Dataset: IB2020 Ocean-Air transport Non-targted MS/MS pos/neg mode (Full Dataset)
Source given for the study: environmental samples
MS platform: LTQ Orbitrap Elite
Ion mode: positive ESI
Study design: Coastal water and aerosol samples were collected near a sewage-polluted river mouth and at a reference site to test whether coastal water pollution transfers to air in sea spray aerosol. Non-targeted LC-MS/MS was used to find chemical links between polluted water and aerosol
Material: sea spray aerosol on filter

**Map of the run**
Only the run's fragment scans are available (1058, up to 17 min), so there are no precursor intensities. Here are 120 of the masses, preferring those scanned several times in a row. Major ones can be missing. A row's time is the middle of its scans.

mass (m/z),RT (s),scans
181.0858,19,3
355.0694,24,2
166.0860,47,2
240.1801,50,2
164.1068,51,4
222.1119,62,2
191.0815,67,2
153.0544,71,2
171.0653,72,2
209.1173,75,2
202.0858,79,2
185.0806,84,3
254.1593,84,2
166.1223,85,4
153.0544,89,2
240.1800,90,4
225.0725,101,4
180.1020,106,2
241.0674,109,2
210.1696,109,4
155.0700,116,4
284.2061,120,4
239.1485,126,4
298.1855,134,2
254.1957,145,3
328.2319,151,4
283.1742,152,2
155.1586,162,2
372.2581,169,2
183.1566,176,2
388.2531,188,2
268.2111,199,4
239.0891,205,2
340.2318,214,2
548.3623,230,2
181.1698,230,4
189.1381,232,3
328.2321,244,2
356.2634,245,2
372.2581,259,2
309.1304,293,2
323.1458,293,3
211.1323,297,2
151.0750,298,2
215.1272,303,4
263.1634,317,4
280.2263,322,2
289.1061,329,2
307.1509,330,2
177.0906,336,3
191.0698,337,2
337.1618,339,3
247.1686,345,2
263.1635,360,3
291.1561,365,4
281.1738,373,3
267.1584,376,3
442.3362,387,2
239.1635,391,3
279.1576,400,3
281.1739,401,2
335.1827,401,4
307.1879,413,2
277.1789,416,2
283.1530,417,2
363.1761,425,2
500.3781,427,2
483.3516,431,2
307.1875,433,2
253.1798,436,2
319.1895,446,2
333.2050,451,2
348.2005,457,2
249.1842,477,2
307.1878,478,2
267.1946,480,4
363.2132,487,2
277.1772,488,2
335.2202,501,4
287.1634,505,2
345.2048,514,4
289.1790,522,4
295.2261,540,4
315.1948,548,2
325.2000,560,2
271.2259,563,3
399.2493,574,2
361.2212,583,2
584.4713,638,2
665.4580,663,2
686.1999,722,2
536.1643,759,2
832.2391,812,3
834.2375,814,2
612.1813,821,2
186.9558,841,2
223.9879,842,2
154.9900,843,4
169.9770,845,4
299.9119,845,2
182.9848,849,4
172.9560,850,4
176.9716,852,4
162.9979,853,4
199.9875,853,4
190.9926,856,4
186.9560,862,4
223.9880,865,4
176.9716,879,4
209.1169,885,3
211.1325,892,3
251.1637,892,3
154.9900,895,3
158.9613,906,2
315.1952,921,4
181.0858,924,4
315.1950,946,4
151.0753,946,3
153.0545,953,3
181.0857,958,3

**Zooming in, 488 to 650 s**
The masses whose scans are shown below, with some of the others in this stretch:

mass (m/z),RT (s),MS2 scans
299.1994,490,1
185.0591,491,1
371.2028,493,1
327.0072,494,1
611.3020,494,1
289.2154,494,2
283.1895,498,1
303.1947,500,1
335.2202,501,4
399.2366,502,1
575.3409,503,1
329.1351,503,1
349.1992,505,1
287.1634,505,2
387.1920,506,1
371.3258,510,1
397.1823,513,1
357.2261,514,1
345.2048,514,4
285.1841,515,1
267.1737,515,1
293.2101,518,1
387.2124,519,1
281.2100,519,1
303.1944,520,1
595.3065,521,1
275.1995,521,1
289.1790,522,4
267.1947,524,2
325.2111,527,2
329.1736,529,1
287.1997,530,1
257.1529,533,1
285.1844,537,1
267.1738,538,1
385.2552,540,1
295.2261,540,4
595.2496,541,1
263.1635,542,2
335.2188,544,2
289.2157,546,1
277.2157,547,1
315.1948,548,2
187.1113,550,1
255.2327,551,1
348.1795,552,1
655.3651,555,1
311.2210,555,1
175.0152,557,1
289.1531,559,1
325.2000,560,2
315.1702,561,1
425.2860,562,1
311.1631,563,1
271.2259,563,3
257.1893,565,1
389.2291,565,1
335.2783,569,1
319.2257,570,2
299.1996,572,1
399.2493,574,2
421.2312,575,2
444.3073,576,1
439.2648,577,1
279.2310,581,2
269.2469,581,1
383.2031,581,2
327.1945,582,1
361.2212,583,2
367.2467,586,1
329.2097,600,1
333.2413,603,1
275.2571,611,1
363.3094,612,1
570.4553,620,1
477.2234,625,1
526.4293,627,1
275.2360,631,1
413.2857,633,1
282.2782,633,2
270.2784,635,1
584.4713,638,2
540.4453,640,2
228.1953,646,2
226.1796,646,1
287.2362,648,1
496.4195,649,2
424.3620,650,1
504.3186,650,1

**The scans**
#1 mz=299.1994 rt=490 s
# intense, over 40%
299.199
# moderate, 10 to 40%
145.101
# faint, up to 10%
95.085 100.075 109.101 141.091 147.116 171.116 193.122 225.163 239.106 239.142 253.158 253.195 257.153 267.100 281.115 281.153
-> Composition C20H27O2+; not identified further. Estimated probability 0.99.
Possible structures (probability): CC(C)(O)c1ccc2c(c1)CCC1C(C)(C(=O)O)CCCC21C as [M+H-H2O]+ (8%) | C=CCc1ccc2c(c1)CCC1C(C)(C(=O)O)CCCC21C as [M+H]+ (3%) | not listed (89%)
Peak formulas, by exact mass: 299.199 = precursor | 257.153 = C17H21O2+ (loss of C3H6) | 253.195 = C19H25+ (loss of CH2O2) | 253.158 = C18H21O+ (loss of C2H6O) | 239.142 = C17H19O+ (loss of C3H8O) | 225.163 = C17H21+ (loss of C3H6O2) | 193.122 = C12H17O2+ (loss of C8H10) | 171.116 = C13H15+ (loss of C7H12O2) | 147.116 = C11H15+ (loss of C9H12O2) | 145.101 = C11H13+ (loss of C9H14O2) | 141.091 = C8H13O2+ (loss of C12H14) | 109.101 = C8H13+ (loss of C12H14O2) | 95.085 = C7H11+

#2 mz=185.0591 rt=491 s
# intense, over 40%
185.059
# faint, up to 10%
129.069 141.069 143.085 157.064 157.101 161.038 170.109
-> Composition C12H9O2+; not identified further. Estimated probability 1.00.
Peak formulas, by exact mass: 185.059 = precursor | 157.064 = C11H9O+ (loss of CO) | 141.069 = C11H9+ (loss of CO2) | 129.069 = C10H9+ (loss of C2O2)

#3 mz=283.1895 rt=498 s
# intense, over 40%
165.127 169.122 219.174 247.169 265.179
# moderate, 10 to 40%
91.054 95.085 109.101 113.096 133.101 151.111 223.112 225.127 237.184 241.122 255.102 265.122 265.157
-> Composition C16H27O4+; not identified further. Estimated probability 0.98.
Peak formulas, by exact mass: 265.179 = C16H25O3+ (loss of H2O) | 247.169 = C16H23O2+ (loss of 2 H2O) | 237.184 = C15H25O2+ (loss of CH2O2) | 219.174 = C15H23O+ (loss of CH2O2 + H2O) | 169.122 = C10H17O2+ (loss of C6H10O2) | 165.127 = C11H17O+ (loss of C5H10O3) | 151.111 = C10H15O+ (loss of C6H12O3) | 133.101 = C10H13+ (loss of C6H14O4) | 113.096 = C7H13O+ (loss of C9H14O3) | 109.101 = C8H13+ (loss of C8H14O4) | 95.085 = C7H11+ (loss of C9H16O4) | 91.054 = C7H7+ (loss of C9H20O4)

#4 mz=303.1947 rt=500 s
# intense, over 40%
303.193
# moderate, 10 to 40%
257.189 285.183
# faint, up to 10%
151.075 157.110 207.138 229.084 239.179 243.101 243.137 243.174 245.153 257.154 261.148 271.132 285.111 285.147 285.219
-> Precursor loses H2O to 285.183, CH2O2 to 257.189, C2H4O2 to 243.174, CH2O2 + H2O to 239.179. Candidate ion formulas, none certain: C19H27O3+, score 0.95. If C19H27O3+: assigned ions: 285.183 C19H25O2+, 261.148 C16H21O3+, 257.189 C18H25O+, 245.153 C16H21O2+, 243.174 C17H23O+, 243.137 C16H19O2+, 239.179 C18H23+, 207.138 C13H19O2+, 151.075 C9H11O2+.

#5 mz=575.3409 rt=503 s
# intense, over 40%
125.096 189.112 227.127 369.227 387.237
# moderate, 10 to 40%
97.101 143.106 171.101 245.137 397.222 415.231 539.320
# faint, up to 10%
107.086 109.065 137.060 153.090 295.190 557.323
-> Likely formula C29H50O11 ([M+H]+, ion C29H51O11+). Estimated probability 0.97.
Peak formulas, by exact mass: 539.320 = C29H47O9+ (loss of 2 H2O) | 415.231 = C21H35O8+ (loss of C8H16O3) | 387.237 = C20H35O7+ (loss of C9H16O4) | 369.227 = C20H33O6+ | 245.137 = C12H21O5+ | 227.127 = C12H19O4+ | 189.112 = C9H17O4+ | 171.101 = C9H15O3+ | 153.090 = C9H13O2+ | 143.106 = C8H15O2+ | 137.060 = C8H9O2+ | 125.096 = C8H13O+ | 109.065 = C7H9O+ | 107.086 = C8H11+ | 97.101 = C7H13+

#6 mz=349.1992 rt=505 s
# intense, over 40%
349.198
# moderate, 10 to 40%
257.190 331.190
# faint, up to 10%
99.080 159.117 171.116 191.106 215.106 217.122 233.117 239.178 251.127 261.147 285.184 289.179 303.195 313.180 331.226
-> Composition C20H29O5+; not identified further. Estimated probability 0.99.
Peak formulas, by exact mass: 349.198 = precursor | 331.190 = C20H27O4+ (loss of H2O) | 303.195 = C19H27O3+ (loss of CH2O2) | 289.179 = C18H25O3+ (loss of C2H4O2) | 285.184 = C19H25O2+ (loss of CH2O2 + H2O) | 261.147 = C16H21O3+ (loss of C4H8O2) | 257.190 = C18H25O+ (loss of C2H4O4) | 251.127 = C14H19O4+ (loss of C6H10O) | 239.178 = C18H23+ (loss of C2H6O5) | 233.117 = C14H17O3+ (loss of C6H12O2) | 217.122 = C14H17O2+ (loss of C6H12O3) | 215.106 = C14H15O2+ (loss of C6H14O3) | 191.106 = C12H15O2+ (loss of C8H14O3) | 171.116 = C13H15+ (loss of C7H14O5) | 159.117 = C12H15+ (loss of C8H14O5) | 99.080 = C6H11O+

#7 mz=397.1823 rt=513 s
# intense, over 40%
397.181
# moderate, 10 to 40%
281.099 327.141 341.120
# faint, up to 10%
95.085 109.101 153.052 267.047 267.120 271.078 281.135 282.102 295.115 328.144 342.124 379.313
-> Likely formula C18H30O8 ([M+Na]+, ion C18H30NaO8+). Estimated probability 0.99.
Peak formulas, by exact mass: 397.181 = precursor | 341.120 = C14H22NaO8+ (loss of C4H8) | 327.141 = C14H24NaO7+ (loss of C4H6O) | 295.115 = C13H20NaO6+ (loss of C5H10O2) | 281.135 = C13H22NaO5+ (loss of C5H8O3) | 281.099 = C12H18NaO6+ (loss of C6H12O2) | 271.078 = C10H16NaO7+ (loss of C8H14O) | 267.120 = C12H20NaO5+ (loss of C6H10O3) | 267.047 = C10H12NaO7+ (loss of C8H18O) | 153.052 = C6H10NaO3+ | 109.101 = C8H13+ | 95.085 = C7H11+

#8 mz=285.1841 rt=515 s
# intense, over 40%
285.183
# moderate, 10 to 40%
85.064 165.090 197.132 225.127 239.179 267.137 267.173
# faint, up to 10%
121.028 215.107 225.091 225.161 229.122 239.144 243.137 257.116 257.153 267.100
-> Composition C19H25O2+; not identified further. Estimated probability 1.00.
Peak formulas, by exact mass: 285.183 = precursor | 267.173 = C19H23O+ (loss of H2O) | 257.153 = C17H21O2+ (loss of C2H4) | 243.137 = C16H19O2+ (loss of C3H6) | 239.179 = C18H23+ (loss of CH2O2) | 229.122 = C15H17O2+ (loss of C4H8) | 225.127 = C16H17O+ (loss of C3H8O) | 215.107 = C14H15O2+ (loss of C5H10) | 197.132 = C15H17+ (loss of C4H8O2) | 165.090 = C10H13O2+ (loss of C9H12) | 121.028 = C7H5O2+ (loss of C12H20) | 85.064 = C5H9O+

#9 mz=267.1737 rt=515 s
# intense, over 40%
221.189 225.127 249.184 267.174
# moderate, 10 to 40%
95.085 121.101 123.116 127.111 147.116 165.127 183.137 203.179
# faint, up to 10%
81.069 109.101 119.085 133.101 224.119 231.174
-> Composition C19H23O+; not identified further. Estimated probability 0.93.
Peak formulas, by exact mass: 267.174 = precursor | 225.127 = C16H17O+ (loss of C3H6) | 165.127 = C11H17O+ (loss of C8H6) | 147.116 = C11H15+ (loss of C8H8O) | 133.101 = C10H13+ (loss of C9H10O) | 127.111 = C8H15O+ (loss of C11H8) | 123.116 = C9H15+ (loss of C10H8O) | 121.101 = C9H13+ (loss of C10H10O) | 119.085 = C9H11+ (loss of C10H12O) | 109.101 = C8H13+ (loss of C11H10O) | 95.085 = C7H11+ (loss of C12H12O) | 81.069 = C6H9+ (loss of C13H14O)

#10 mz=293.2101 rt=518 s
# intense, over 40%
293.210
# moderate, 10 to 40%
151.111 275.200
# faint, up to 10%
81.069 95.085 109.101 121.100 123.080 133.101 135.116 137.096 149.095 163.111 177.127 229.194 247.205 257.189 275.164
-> Composition C18H29O3+; not identified further. Estimated probability 1.00.
Peak formulas, by exact mass: 293.210 = precursor | 275.200 = C18H27O2+ (loss of H2O) | 257.189 = C18H25O+ (loss of 2 H2O) | 247.205 = C17H27O+ (loss of CH2O2) | 229.194 = C17H25+ (loss of CH2O2 + H2O) | 177.127 = C12H17O+ (loss of C6H12O2) | 163.111 = C11H15O+ (loss of C7H14O2) | 151.111 = C10H15O+ (loss of C8H14O2) | 149.095 = C10H13O+ (loss of C8H16O2) | 137.096 = C9H13O+ (loss of C9H16O2) | 135.116 = C10H15+ (loss of C8H14O3) | 133.101 = C10H13+ (loss of C8H16O3) | 123.080 = C8H11O+ (loss of C10H18O2) | 121.100 = C9H13+ (loss of C9H16O3) | 109.101 = C8H13+ (loss of C10H16O3) | 95.085 = C7H11+ (loss of C11H18O3) | 81.069 = C6H9+

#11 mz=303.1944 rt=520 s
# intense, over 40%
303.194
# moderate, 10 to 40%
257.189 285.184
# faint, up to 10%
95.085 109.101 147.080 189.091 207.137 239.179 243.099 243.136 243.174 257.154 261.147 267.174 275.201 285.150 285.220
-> Composition C19H27O3+; not identified further. Estimated probability 1.00.
Peak formulas, by exact mass: 303.194 = precursor | 285.184 = C19H25O2+ (loss of H2O) | 267.174 = C19H23O+ (loss of 2 H2O) | 261.147 = C16H21O3+ (loss of C3H6) | 257.189 = C18H25O+ (loss of CH2O2) | 243.174 = C17H23O+ (loss of C2H4O2) | 243.136 = C16H19O2+ (loss of C3H8O) | 239.179 = C18H23+ (loss of CH2O2 + H2O) | 207.137 = C13H19O2+ (loss of C6H8O) | 189.091 = C12H13O2+ (loss of C7H14O) | 147.080 = C10H11O+ (loss of C9H16O2) | 109.101 = C8H13+ (loss of C11H14O3) | 95.085 = C7H11+

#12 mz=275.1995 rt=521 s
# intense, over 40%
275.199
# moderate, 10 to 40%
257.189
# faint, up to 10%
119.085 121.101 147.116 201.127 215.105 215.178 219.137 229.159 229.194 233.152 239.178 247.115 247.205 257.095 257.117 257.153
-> Composition C18H27O2+; not identified further. Estimated probability 0.99.
Peak formulas, by exact mass: 275.199 = precursor | 257.189 = C18H25O+ (loss of H2O) | 247.205 = C17H27O+ (loss of CO) | 239.178 = C18H23+ (loss of 2 H2O) | 233.152 = C15H21O2+ (loss of C3H6) | 229.194 = C17H25+ (loss of CH2O2) | 229.159 = C16H21O+ (loss of C2H6O) | 219.137 = C14H19O2+ (loss of C4H8) | 215.178 = C16H23+ (loss of C2H4O2) | 201.127 = C14H17O+ (loss of C4H10O) | 147.116 = C11H15+ (loss of C7H12O2) | 121.101 = C9H13+ (loss of C9H14O2) | 119.085 = C9H11+ (loss of C9H16O2)

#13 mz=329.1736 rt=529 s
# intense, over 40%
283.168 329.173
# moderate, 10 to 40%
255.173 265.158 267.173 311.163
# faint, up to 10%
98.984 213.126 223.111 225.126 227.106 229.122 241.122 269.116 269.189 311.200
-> Likely formula C20H24O4 ([M+H]+, ion C20H25O4+). Estimated probability 0.81.
Peak formulas, by exact mass: 329.173 = precursor | 311.163 = C20H23O3+ (loss of H2O) | 283.168 = C19H23O2+ (loss of CH2O2) | 269.116 = C17H17O3+ (loss of C3H8O) | 267.173 = C19H23O+ (loss of CH2O3) | 265.158 = C19H21O+ (loss of CH2O2 + H2O) | 255.173 = C18H23O+ (loss of C2H2O3) | 241.122 = C16H17O2+ (loss of C4H8O2) | 229.122 = C15H17O2+ (loss of C5H8O2) | 227.106 = C15H15O2+ (loss of C5H10O2) | 225.126 = C16H17O+ (loss of C4H8O3) | 223.111 = C16H15O+ (loss of C4H10O3) | 213.126 = C15H17O+ (loss of C5H8O3)

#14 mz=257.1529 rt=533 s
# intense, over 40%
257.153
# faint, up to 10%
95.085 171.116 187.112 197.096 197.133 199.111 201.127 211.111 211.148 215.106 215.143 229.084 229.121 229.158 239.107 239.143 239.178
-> Composition C17H21O2+; not identified further. Estimated probability 0.99.
Peak formulas, by exact mass: 257.153 = precursor | 239.143 = C17H19O+ (loss of H2O) | 229.158 = C16H21O+ (loss of CO) | 229.121 = C15H17O2+ (loss of C2H4) | 215.143 = C15H19O+ (loss of C2H2O) | 215.106 = C14H15O2+ (loss of C3H6) | 211.148 = C16H19+ (loss of CH2O2) | 211.111 = C15H15O+ (loss of C2H6O) | 201.127 = C14H17O+ (loss of C3H4O) | 199.111 = C14H15O+ (loss of C3H6O) | 197.133 = C15H17+ (loss of C2H4O2) | 197.096 = C14H13O+ (loss of C3H8O) | 187.112 = C13H15O+ (loss of C4H6O) | 171.116 = C13H15+ (loss of C4H6O2) | 95.085 = C7H11+ (loss of C10H10O2)

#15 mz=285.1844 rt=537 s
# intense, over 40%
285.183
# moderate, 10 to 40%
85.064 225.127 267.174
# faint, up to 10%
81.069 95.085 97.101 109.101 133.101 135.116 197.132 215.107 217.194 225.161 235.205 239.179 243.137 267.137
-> Composition C19H25O2+; not identified further. Estimated probability 1.00.
Peak formulas, by exact mass: 285.183 = precursor | 267.174 = C19H23O+ (loss of H2O) | 243.137 = C16H19O2+ (loss of C3H6) | 239.179 = C18H23+ (loss of CH2O2) | 225.127 = C16H17O+ (loss of C3H8O) | 215.107 = C14H15O2+ (loss of C5H10) | 197.132 = C15H17+ (loss of C4H8O2) | 135.116 = C10H15+ (loss of C9H10O2) | 133.101 = C10H13+ (loss of C9H12O2) | 109.101 = C8H13+ (loss of C11H12O2) | 97.101 = C7H13+ (loss of C12H12O2) | 95.085 = C7H11+ (loss of C12H14O2) | 85.064 = C5H9O+ | 81.069 = C6H9+

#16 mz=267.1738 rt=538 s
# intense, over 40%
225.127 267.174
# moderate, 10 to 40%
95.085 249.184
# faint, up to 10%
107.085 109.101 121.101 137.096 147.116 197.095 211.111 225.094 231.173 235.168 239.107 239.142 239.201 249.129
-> Composition C19H23O+; not identified further. Estimated probability 0.93.
Peak formulas, by exact mass: 267.174 = precursor | 239.142 = C17H19O+ (loss of C2H4) | 225.127 = C16H17O+ (loss of C3H6) | 211.111 = C15H15O+ (loss of C4H8) | 197.095 = C14H13O+ (loss of C5H10) | 147.116 = C11H15+ (loss of C8H8O) | 137.096 = C9H13O+ (loss of C10H10) | 121.101 = C9H13+ (loss of C10H10O) | 109.101 = C8H13+ (loss of C11H10O) | 107.085 = C8H11+ (loss of C11H12O) | 95.085 = C7H11+ (loss of C12H12O)

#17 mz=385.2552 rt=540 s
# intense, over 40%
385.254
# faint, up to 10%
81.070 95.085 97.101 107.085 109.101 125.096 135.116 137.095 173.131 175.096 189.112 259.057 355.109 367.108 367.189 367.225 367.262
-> Low-mass fragments fit 137.095 C9H13O+, 135.116 C10H15+, 125.096 C8H13O+, 109.101 C8H13+, 107.085 C8H11+, 97.101 C7H13+, 95.085 C7H11+, 81.070 C6H9+.

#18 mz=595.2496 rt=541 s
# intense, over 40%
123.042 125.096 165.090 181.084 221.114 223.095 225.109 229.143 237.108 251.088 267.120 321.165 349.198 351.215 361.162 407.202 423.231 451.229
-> Best ion formula, uncertain: C31H40NaO10+. Estimated probability 0.53.
Peak formulas, by exact mass: 423.231 = C30H31O2+ | 407.202 = C20H32NaO7+ (loss of C11H8O3) | 361.162 = C18H26NaO6+ | 351.215 = C20H31O5+ | 349.198 = C18H30NaO5+ | 267.120 = C12H20NaO5+ | 251.088 = C11H16NaO5+ | 237.108 = C11H18NaO4+ | 229.143 = C12H21O4+ | 225.109 = C10H18NaO4+ | 223.095 = C12H15O4+ | 221.114 = C11H18NaO3+ | 181.084 = C8H14NaO3+ | 165.090 = C10H13O2+ | 125.096 = C8H13O+ | 123.042 = C5H8NaO2+

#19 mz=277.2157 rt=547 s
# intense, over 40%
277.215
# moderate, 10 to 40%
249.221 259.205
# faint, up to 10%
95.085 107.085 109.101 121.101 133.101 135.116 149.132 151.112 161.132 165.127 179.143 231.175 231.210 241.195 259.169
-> Composition C18H29O2+; not identified further. Estimated probability 1.00.
Peak formulas, by exact mass: 277.215 = precursor | 259.205 = C18H27O+ (loss of H2O) | 249.221 = C17H29O+ (loss of CO) | 241.195 = C18H25+ (loss of 2 H2O) | 231.210 = C17H27+ (loss of CH2O2) | 179.143 = C12H19O+ (loss of C6H10O) | 165.127 = C11H17O+ (loss of C7H12O) | 161.132 = C12H17+ (loss of C6H12O2) | 151.112 = C10H15O+ (loss of C8H14O) | 149.132 = C11H17+ (loss of C7H12O2) | 135.116 = C10H15+ (loss of C8H14O2) | 133.101 = C10H13+ (loss of C8H16O2) | 121.101 = C9H13+ (loss of C9H16O2) | 109.101 = C8H13+ (loss of C10H16O2) | 107.085 = C8H11+ (loss of C10H18O2) | 95.085 = C7H11+ (loss of C11H18O2)

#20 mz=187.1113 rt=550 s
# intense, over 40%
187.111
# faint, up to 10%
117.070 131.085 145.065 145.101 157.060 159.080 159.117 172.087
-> Composition C13H15O+; not identified further. Estimated probability 0.99.
Peak formulas, by exact mass: 187.111 = precursor | 172.087 = C12H12O+• | 159.117 = C12H15+ (loss of CO) | 159.080 = C11H11O+ (loss of C2H4) | 145.101 = C11H13+ (loss of C2H2O) | 145.065 = C10H9O+ (loss of C3H6) | 131.085 = C10H11+ (loss of C3H4O) | 117.070 = C9H9+ (loss of C4H6O)

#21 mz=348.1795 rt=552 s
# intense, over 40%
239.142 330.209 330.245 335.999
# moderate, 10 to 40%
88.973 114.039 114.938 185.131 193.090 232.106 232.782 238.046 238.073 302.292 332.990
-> Best ion formula, uncertain: C19H26NO5+. A better scan would help confirm this.

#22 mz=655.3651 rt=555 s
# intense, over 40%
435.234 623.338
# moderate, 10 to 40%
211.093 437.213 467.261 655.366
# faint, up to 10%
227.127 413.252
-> Likely formula C32H56O12 ([M+Na]+, ion C32H56NaO12+). Estimated probability 0.98.
Peak formulas, by exact mass: 655.366 = precursor | 623.338 = C31H52NaO11+ (loss of CH4O) | 467.261 = C23H40NaO8+ (loss of C9H16O4) | 437.213 = C21H34NaO8+ | 435.234 = C22H36NaO7+ | 413.252 = C22H37O7+ | 227.127 = C12H19O4+ | 211.093 = C9H16NaO4+

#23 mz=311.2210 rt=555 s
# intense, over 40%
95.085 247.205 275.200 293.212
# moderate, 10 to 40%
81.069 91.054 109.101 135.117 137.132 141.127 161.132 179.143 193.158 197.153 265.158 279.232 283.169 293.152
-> Composition C18H31O4+; not identified further. Estimated probability 0.99.
Peak formulas, by exact mass: 275.200 = C18H27O2+ (loss of 2 H2O) | 247.205 = C17H27O+ (loss of CH2O2 + H2O) | 197.153 = C12H21O2+ (loss of C6H10O2) | 193.158 = C13H21O+ (loss of C5H10O3) | 179.143 = C12H19O+ (loss of C6H12O3) | 161.132 = C12H17+ (loss of C6H14O4) | 141.127 = C9H17O+ (loss of C9H14O3) | 137.132 = C10H17+ (loss of C8H14O4) | 135.117 = C10H15+ (loss of C8H16O4) | 109.101 = C8H13+ | 95.085 = C7H11+ | 91.054 = C7H7+ | 81.069 = C6H9+

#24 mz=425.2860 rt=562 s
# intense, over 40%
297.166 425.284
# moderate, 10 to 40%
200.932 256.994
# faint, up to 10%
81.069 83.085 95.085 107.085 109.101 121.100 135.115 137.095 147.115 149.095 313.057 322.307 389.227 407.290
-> Likely formula C22H42O6 ([M+Na]+, ion C22H42NaO6+). Estimated probability 0.76.
Possible structures for C22H42O6 [M+Na]+ (probability): Span 40, CCCCCCCCCCCCCCCC(=O)OCC(O)C1OCC(O)C1O (34%) | not listed (66%)
Peak formulas, by exact mass: 425.284 = precursor | 297.166 = C14H26NaO5+ (loss of C8H16O) | 149.095 = C10H13O+ | 147.115 = C11H15+ | 137.095 = C9H13O+ | 135.115 = C10H15+ | 121.100 = C9H13+ | 109.101 = C8H13+ | 107.085 = C8H11+ | 95.085 = C7H11+ | 83.085 = C6H11+ | 81.069 = C6H9+

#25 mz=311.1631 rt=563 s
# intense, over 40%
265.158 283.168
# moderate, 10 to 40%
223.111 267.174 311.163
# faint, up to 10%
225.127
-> Composition C20H23O3+; not identified further. Estimated probability 0.97.
Peak formulas, by exact mass: 311.163 = precursor | 283.168 = C19H23O2+ (loss of CO) | 267.174 = C19H23O+ (loss of CO2) | 265.158 = C19H21O+ (loss of CH2O2) | 225.127 = C16H17O+ (loss of C4H6O2) | 223.111 = C16H15O+ (loss of C4H8O2)

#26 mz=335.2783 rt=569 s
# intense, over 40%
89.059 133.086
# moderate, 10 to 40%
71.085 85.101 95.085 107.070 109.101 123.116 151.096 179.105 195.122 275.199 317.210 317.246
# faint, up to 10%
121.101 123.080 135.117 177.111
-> Likely formula C18H38O5 ([M+H]+, ion C18H39O5+). Estimated probability 0.91.
Peak formulas, by exact mass: 195.122 = C8H19O5+ (loss of C10H20) | 151.096 = C6H15O4+ (loss of C12H24O) | 135.117 = C10H15+ | 123.116 = C9H15+ | 123.080 = C8H11O+ | 121.101 = C9H13+ | 109.101 = C8H13+ | 107.070 = C4H11O3+ | 95.085 = C7H11+ | 85.101 = C6H13+ | 71.085 = C5H11+

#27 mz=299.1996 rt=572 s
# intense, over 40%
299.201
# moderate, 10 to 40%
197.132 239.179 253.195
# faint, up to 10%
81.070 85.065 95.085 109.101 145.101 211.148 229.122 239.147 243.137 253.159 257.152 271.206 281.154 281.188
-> Composition C20H27O2+; not identified further. Estimated probability 1.00.
Peak formulas, by exact mass: 299.201 = precursor | 257.152 = C17H21O2+ (loss of C3H6) | 253.195 = C19H25+ (loss of CH2O2) | 243.137 = C16H19O2+ (loss of C4H8) | 239.179 = C18H23+ (loss of C2H4O2) | 229.122 = C15H17O2+ (loss of C5H10) | 211.148 = C16H19+ (loss of C4H8O2) | 197.132 = C15H17+ (loss of C5H10O2) | 145.101 = C11H13+ (loss of C9H14O2) | 109.101 = C8H13+ (loss of C12H14O2) | 95.085 = C7H11+ | 85.065 = C5H9O+ | 81.070 = C6H9+

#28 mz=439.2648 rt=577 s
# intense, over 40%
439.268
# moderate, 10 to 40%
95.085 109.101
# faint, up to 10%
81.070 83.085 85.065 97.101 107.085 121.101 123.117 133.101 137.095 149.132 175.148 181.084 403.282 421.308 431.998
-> Low-mass fragments fit 149.132 C11H17+, 137.095 C9H13O+, 133.101 C10H13+, 123.117 C9H15+, 121.101 C9H13+, 109.101 C8H13+, 107.085 C8H11+, 97.101 C7H13+, 95.085 C7H11+, 85.065 C5H9O+, 83.085 C6H11+, 81.070 C6H9+.

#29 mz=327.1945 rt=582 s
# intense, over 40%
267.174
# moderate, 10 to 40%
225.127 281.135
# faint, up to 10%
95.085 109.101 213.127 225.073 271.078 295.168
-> Composition C21H27O3+; not identified further. Estimated probability 1.00.
Peak formulas, by exact mass: 295.168 = C20H23O2+ (loss of CH4O) | 267.174 = C19H23O+ (loss of C2H4O2) | 225.127 = C16H17O+ (loss of C5H10O2) | 213.127 = C15H17O+ (loss of C6H10O2) | 109.101 = C8H13+ | 95.085 = C7H11+

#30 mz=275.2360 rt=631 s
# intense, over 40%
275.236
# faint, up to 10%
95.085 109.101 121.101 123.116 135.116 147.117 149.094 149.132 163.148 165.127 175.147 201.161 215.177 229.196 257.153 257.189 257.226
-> Composition C19H31O+; not identified further. Estimated probability 1.00.
Peak formulas, by exact mass: 275.236 = precursor | 257.226 = C19H29+ (loss of H2O) | 175.147 = C13H19+ (loss of C6H12O) | 165.127 = C11H17O+ (loss of C8H14) | 163.148 = C12H19+ (loss of C7H12O) | 149.132 = C11H17+ (loss of C8H14O) | 147.117 = C11H15+ (loss of C8H16O) | 135.116 = C10H15+ (loss of C9H16O) | 123.116 = C9H15+ (loss of C10H16O) | 121.101 = C9H13+ (loss of C10H18O) | 109.101 = C8H13+ (loss of C11H18O) | 95.085 = C7H11+ (loss of C12H20O)

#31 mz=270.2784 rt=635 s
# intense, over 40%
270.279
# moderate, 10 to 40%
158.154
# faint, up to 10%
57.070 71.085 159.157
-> Likely formula C17H35NO ([M+H]+, ion C17H36NO+). Estimated probability 0.91.
Peak formulas, by exact mass: 270.279 = precursor | 158.154 = C9H20NO+ (loss of C8H16) | 71.085 = C5H11+ (loss of C12H25NO) | 57.070 = C4H9+

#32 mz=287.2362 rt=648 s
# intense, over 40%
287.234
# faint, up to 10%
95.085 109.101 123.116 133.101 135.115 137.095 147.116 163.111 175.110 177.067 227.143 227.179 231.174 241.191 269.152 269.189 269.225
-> Composition C20H31O+; not identified further. Estimated probability 1.00.
Possible structures for C20H30O [M+H]+ (probability): Neoabietal, CC(C)=C1C=C2CCC3C(C)(C=O)CCCC3(C)C2CC1 (8%) | C=C1CCC=C(C)CC2OC(C)(C)C3=CCC(C)(CC1)C32 (5%) | not listed (87%)
Peak formulas, by exact mass: 287.234 = precursor | 269.225 = C20H29+ (loss of H2O) | 231.174 = C16H23O+ (loss of C4H8) | 227.179 = C17H23+ (loss of C3H8O) | 163.111 = C11H15O+ (loss of C9H16) | 147.116 = C11H15+ (loss of C9H16O) | 137.095 = C9H13O+ (loss of C11H18) | 135.115 = C10H15+ (loss of C10H16O) | 133.101 = C10H13+ (loss of C10H18O) | 123.116 = C9H15+ (loss of C11H16O) | 109.101 = C8H13+ (loss of C12H18O) | 95.085 = C7H11+ (loss of C13H20O)

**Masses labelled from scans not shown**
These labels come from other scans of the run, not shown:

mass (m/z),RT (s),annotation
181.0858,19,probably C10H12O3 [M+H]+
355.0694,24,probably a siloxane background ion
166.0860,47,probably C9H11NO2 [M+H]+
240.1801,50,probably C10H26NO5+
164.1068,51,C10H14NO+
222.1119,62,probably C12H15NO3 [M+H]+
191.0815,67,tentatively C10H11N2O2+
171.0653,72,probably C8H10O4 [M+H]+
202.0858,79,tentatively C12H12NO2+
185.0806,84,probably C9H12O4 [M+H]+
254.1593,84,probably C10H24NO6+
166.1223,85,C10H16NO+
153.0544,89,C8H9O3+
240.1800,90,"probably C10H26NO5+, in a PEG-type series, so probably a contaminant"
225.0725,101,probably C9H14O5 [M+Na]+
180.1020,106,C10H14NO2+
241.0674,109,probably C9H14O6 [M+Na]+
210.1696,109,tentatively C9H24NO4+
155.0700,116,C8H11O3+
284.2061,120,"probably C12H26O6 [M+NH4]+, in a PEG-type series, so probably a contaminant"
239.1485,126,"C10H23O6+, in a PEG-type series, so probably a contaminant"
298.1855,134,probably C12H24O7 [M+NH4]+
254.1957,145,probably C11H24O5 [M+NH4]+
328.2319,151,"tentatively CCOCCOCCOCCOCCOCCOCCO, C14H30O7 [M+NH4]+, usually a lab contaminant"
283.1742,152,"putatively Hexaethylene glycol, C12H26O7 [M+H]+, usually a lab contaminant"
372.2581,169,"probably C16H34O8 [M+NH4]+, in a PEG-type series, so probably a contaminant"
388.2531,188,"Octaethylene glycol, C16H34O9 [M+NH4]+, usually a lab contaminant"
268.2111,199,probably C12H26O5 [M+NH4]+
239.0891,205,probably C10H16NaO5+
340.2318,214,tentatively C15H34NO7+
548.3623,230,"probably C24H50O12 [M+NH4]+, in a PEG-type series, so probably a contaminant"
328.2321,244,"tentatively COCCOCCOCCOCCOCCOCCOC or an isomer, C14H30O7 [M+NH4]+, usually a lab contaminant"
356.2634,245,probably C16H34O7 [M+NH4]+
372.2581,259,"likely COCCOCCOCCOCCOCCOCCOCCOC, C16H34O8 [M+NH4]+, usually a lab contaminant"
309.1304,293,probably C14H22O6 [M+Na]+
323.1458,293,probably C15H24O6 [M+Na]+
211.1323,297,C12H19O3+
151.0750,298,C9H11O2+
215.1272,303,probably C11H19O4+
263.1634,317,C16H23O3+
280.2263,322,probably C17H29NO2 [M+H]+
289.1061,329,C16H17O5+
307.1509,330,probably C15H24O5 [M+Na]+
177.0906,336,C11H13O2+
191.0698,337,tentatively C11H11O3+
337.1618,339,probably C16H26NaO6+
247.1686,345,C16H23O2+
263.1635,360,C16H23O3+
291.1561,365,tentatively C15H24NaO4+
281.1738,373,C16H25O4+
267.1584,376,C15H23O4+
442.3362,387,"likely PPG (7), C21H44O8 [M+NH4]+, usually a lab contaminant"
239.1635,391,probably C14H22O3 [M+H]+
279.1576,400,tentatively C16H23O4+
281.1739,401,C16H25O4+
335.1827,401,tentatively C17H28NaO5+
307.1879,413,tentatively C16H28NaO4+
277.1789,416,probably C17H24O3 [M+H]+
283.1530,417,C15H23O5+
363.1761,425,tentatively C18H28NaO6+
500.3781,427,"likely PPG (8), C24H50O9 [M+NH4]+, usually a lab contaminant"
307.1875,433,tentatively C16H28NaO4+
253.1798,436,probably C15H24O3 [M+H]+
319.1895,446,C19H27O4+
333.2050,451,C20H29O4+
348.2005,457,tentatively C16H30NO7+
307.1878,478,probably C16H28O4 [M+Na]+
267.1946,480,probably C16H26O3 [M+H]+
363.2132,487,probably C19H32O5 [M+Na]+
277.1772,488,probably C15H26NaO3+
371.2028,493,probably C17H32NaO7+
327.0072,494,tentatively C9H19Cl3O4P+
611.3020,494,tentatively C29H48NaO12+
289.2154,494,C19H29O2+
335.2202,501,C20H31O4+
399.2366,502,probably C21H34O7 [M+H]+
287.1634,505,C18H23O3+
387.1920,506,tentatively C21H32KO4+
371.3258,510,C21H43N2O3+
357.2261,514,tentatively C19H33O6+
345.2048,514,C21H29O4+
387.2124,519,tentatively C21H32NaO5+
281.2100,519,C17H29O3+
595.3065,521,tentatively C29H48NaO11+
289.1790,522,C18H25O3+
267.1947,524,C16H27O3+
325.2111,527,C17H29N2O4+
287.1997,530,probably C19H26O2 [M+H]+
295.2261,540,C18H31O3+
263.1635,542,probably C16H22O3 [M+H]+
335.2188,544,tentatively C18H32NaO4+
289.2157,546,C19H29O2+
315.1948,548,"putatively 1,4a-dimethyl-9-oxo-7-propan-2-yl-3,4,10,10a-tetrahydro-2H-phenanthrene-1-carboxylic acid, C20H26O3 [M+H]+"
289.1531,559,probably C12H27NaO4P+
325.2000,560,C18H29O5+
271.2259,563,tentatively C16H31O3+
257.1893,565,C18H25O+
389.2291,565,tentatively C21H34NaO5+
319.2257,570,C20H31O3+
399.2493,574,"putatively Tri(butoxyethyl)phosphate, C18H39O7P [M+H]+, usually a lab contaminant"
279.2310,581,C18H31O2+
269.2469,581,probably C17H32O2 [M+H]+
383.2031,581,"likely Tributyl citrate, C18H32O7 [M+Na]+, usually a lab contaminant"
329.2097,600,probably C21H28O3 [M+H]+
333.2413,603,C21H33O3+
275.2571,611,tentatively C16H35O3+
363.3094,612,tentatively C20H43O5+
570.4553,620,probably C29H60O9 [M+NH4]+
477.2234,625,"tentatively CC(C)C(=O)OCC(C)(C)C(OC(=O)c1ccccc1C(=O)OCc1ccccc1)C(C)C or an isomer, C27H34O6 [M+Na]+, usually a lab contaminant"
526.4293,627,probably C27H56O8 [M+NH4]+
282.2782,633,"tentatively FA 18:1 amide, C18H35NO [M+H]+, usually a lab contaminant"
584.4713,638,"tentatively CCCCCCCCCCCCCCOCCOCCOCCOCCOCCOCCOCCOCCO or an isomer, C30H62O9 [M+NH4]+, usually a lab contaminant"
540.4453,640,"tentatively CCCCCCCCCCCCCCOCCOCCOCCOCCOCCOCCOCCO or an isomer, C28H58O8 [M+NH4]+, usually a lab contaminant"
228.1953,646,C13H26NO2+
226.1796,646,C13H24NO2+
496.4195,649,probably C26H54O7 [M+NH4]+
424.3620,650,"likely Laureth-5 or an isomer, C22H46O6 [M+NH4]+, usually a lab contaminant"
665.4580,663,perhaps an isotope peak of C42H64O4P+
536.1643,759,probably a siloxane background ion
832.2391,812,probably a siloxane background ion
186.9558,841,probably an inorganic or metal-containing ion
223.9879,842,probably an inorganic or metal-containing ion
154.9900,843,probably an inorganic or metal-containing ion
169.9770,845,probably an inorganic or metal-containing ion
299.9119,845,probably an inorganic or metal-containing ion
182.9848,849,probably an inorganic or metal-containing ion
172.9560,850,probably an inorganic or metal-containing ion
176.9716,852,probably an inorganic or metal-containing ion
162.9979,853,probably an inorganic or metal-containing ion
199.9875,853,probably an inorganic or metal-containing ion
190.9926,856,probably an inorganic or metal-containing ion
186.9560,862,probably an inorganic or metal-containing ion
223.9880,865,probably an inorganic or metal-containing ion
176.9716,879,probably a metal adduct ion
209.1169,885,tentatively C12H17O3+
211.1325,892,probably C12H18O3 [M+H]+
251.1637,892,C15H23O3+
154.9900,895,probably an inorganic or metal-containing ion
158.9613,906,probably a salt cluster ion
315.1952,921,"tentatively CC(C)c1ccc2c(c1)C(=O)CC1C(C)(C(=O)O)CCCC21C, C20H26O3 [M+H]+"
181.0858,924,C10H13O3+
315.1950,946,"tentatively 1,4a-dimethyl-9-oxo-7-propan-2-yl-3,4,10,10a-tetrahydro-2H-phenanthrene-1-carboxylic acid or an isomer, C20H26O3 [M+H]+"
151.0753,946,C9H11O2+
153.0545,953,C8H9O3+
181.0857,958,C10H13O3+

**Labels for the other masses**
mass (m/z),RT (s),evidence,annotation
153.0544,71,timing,probably [M+H-H2O]+ of the molecule that gives 171.0653 (C8H10O4)
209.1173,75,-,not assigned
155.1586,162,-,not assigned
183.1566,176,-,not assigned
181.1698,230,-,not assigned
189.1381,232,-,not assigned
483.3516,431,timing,"probably [M+H]+ of the molecule that gives 500.3781 (likely PPG (8)), usually a lab contaminant"
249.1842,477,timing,probably [M+H-H2O]+ of the molecule that gives 267.1946 (C16H26O3)
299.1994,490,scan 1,C20H27O2+
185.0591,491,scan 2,C12H9O2+
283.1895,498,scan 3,C16H27O4+
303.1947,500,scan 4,not assigned
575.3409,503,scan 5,probably C29H50O11 [M+H]+
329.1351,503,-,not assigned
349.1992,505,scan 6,C20H29O5+
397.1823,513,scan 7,probably C18H30O8 [M+Na]+
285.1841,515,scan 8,C19H25O2+
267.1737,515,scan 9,C19H23O+
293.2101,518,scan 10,C18H29O3+
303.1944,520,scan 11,C19H27O3+
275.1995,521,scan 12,C18H27O2+
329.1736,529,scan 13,probably C20H24O4 [M+H]+
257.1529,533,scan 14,C17H21O2+
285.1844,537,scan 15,C19H25O2+
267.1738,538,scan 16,C19H23O+
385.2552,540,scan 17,not assigned
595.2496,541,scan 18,tentatively C31H40NaO10+
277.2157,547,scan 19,C18H29O2+
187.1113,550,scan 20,C13H15O+
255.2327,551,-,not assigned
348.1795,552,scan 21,tentatively C19H26NO5+
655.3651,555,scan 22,probably C32H56O12 [M+Na]+
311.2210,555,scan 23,C18H31O4+
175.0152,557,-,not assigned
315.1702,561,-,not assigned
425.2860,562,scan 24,probably C22H42O6 [M+Na]+
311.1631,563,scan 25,C20H23O3+
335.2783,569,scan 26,probably C18H38O5 [M+H]+
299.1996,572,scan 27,C20H27O2+
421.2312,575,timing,"probably [M+Na]+ of the molecule that gives 399.2493 (putatively Tri(butoxyethyl)phosphate), usually a lab contaminant"
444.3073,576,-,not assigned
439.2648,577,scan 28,not assigned
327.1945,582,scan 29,C21H27O3+
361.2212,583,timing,"probably [M+H]+ of the molecule that gives 383.2031 (likely Tributyl citrate), usually a lab contaminant"
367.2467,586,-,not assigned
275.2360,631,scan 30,C19H31O+
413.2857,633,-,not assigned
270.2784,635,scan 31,probably C17H35NO [M+H]+
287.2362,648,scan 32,C20H31O+
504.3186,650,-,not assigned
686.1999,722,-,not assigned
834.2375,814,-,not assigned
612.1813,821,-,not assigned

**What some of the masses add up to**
- At 72 s, 2 masses probably come from one molecule, C8H10O4: 171.0653 [M+H]+ and 153.0544 [M+H-H2O]+.
- At 427 s, 2 masses probably come from one molecule, likely PPG (8) (C24H50O9), usually a lab contaminant: 500.3781 [M+NH4]+ and 483.3516 [M+H]+.
- At 480 s, 2 masses probably come from one molecule, C16H26O3: 267.1946 [M+H]+ and 249.1842 [M+H-H2O]+.
- At 574 s, 2 masses probably come from one molecule, putatively Tri(butoxyethyl)phosphate (C18H39O7P), usually a lab contaminant: 399.2493 [M+H]+ and 421.2312 [M+Na]+.
- At 581 s, 2 masses probably come from one molecule, likely Tributyl citrate (C18H32O7), usually a lab contaminant: 383.2031 [M+Na]+ and 361.2212 [M+H]+.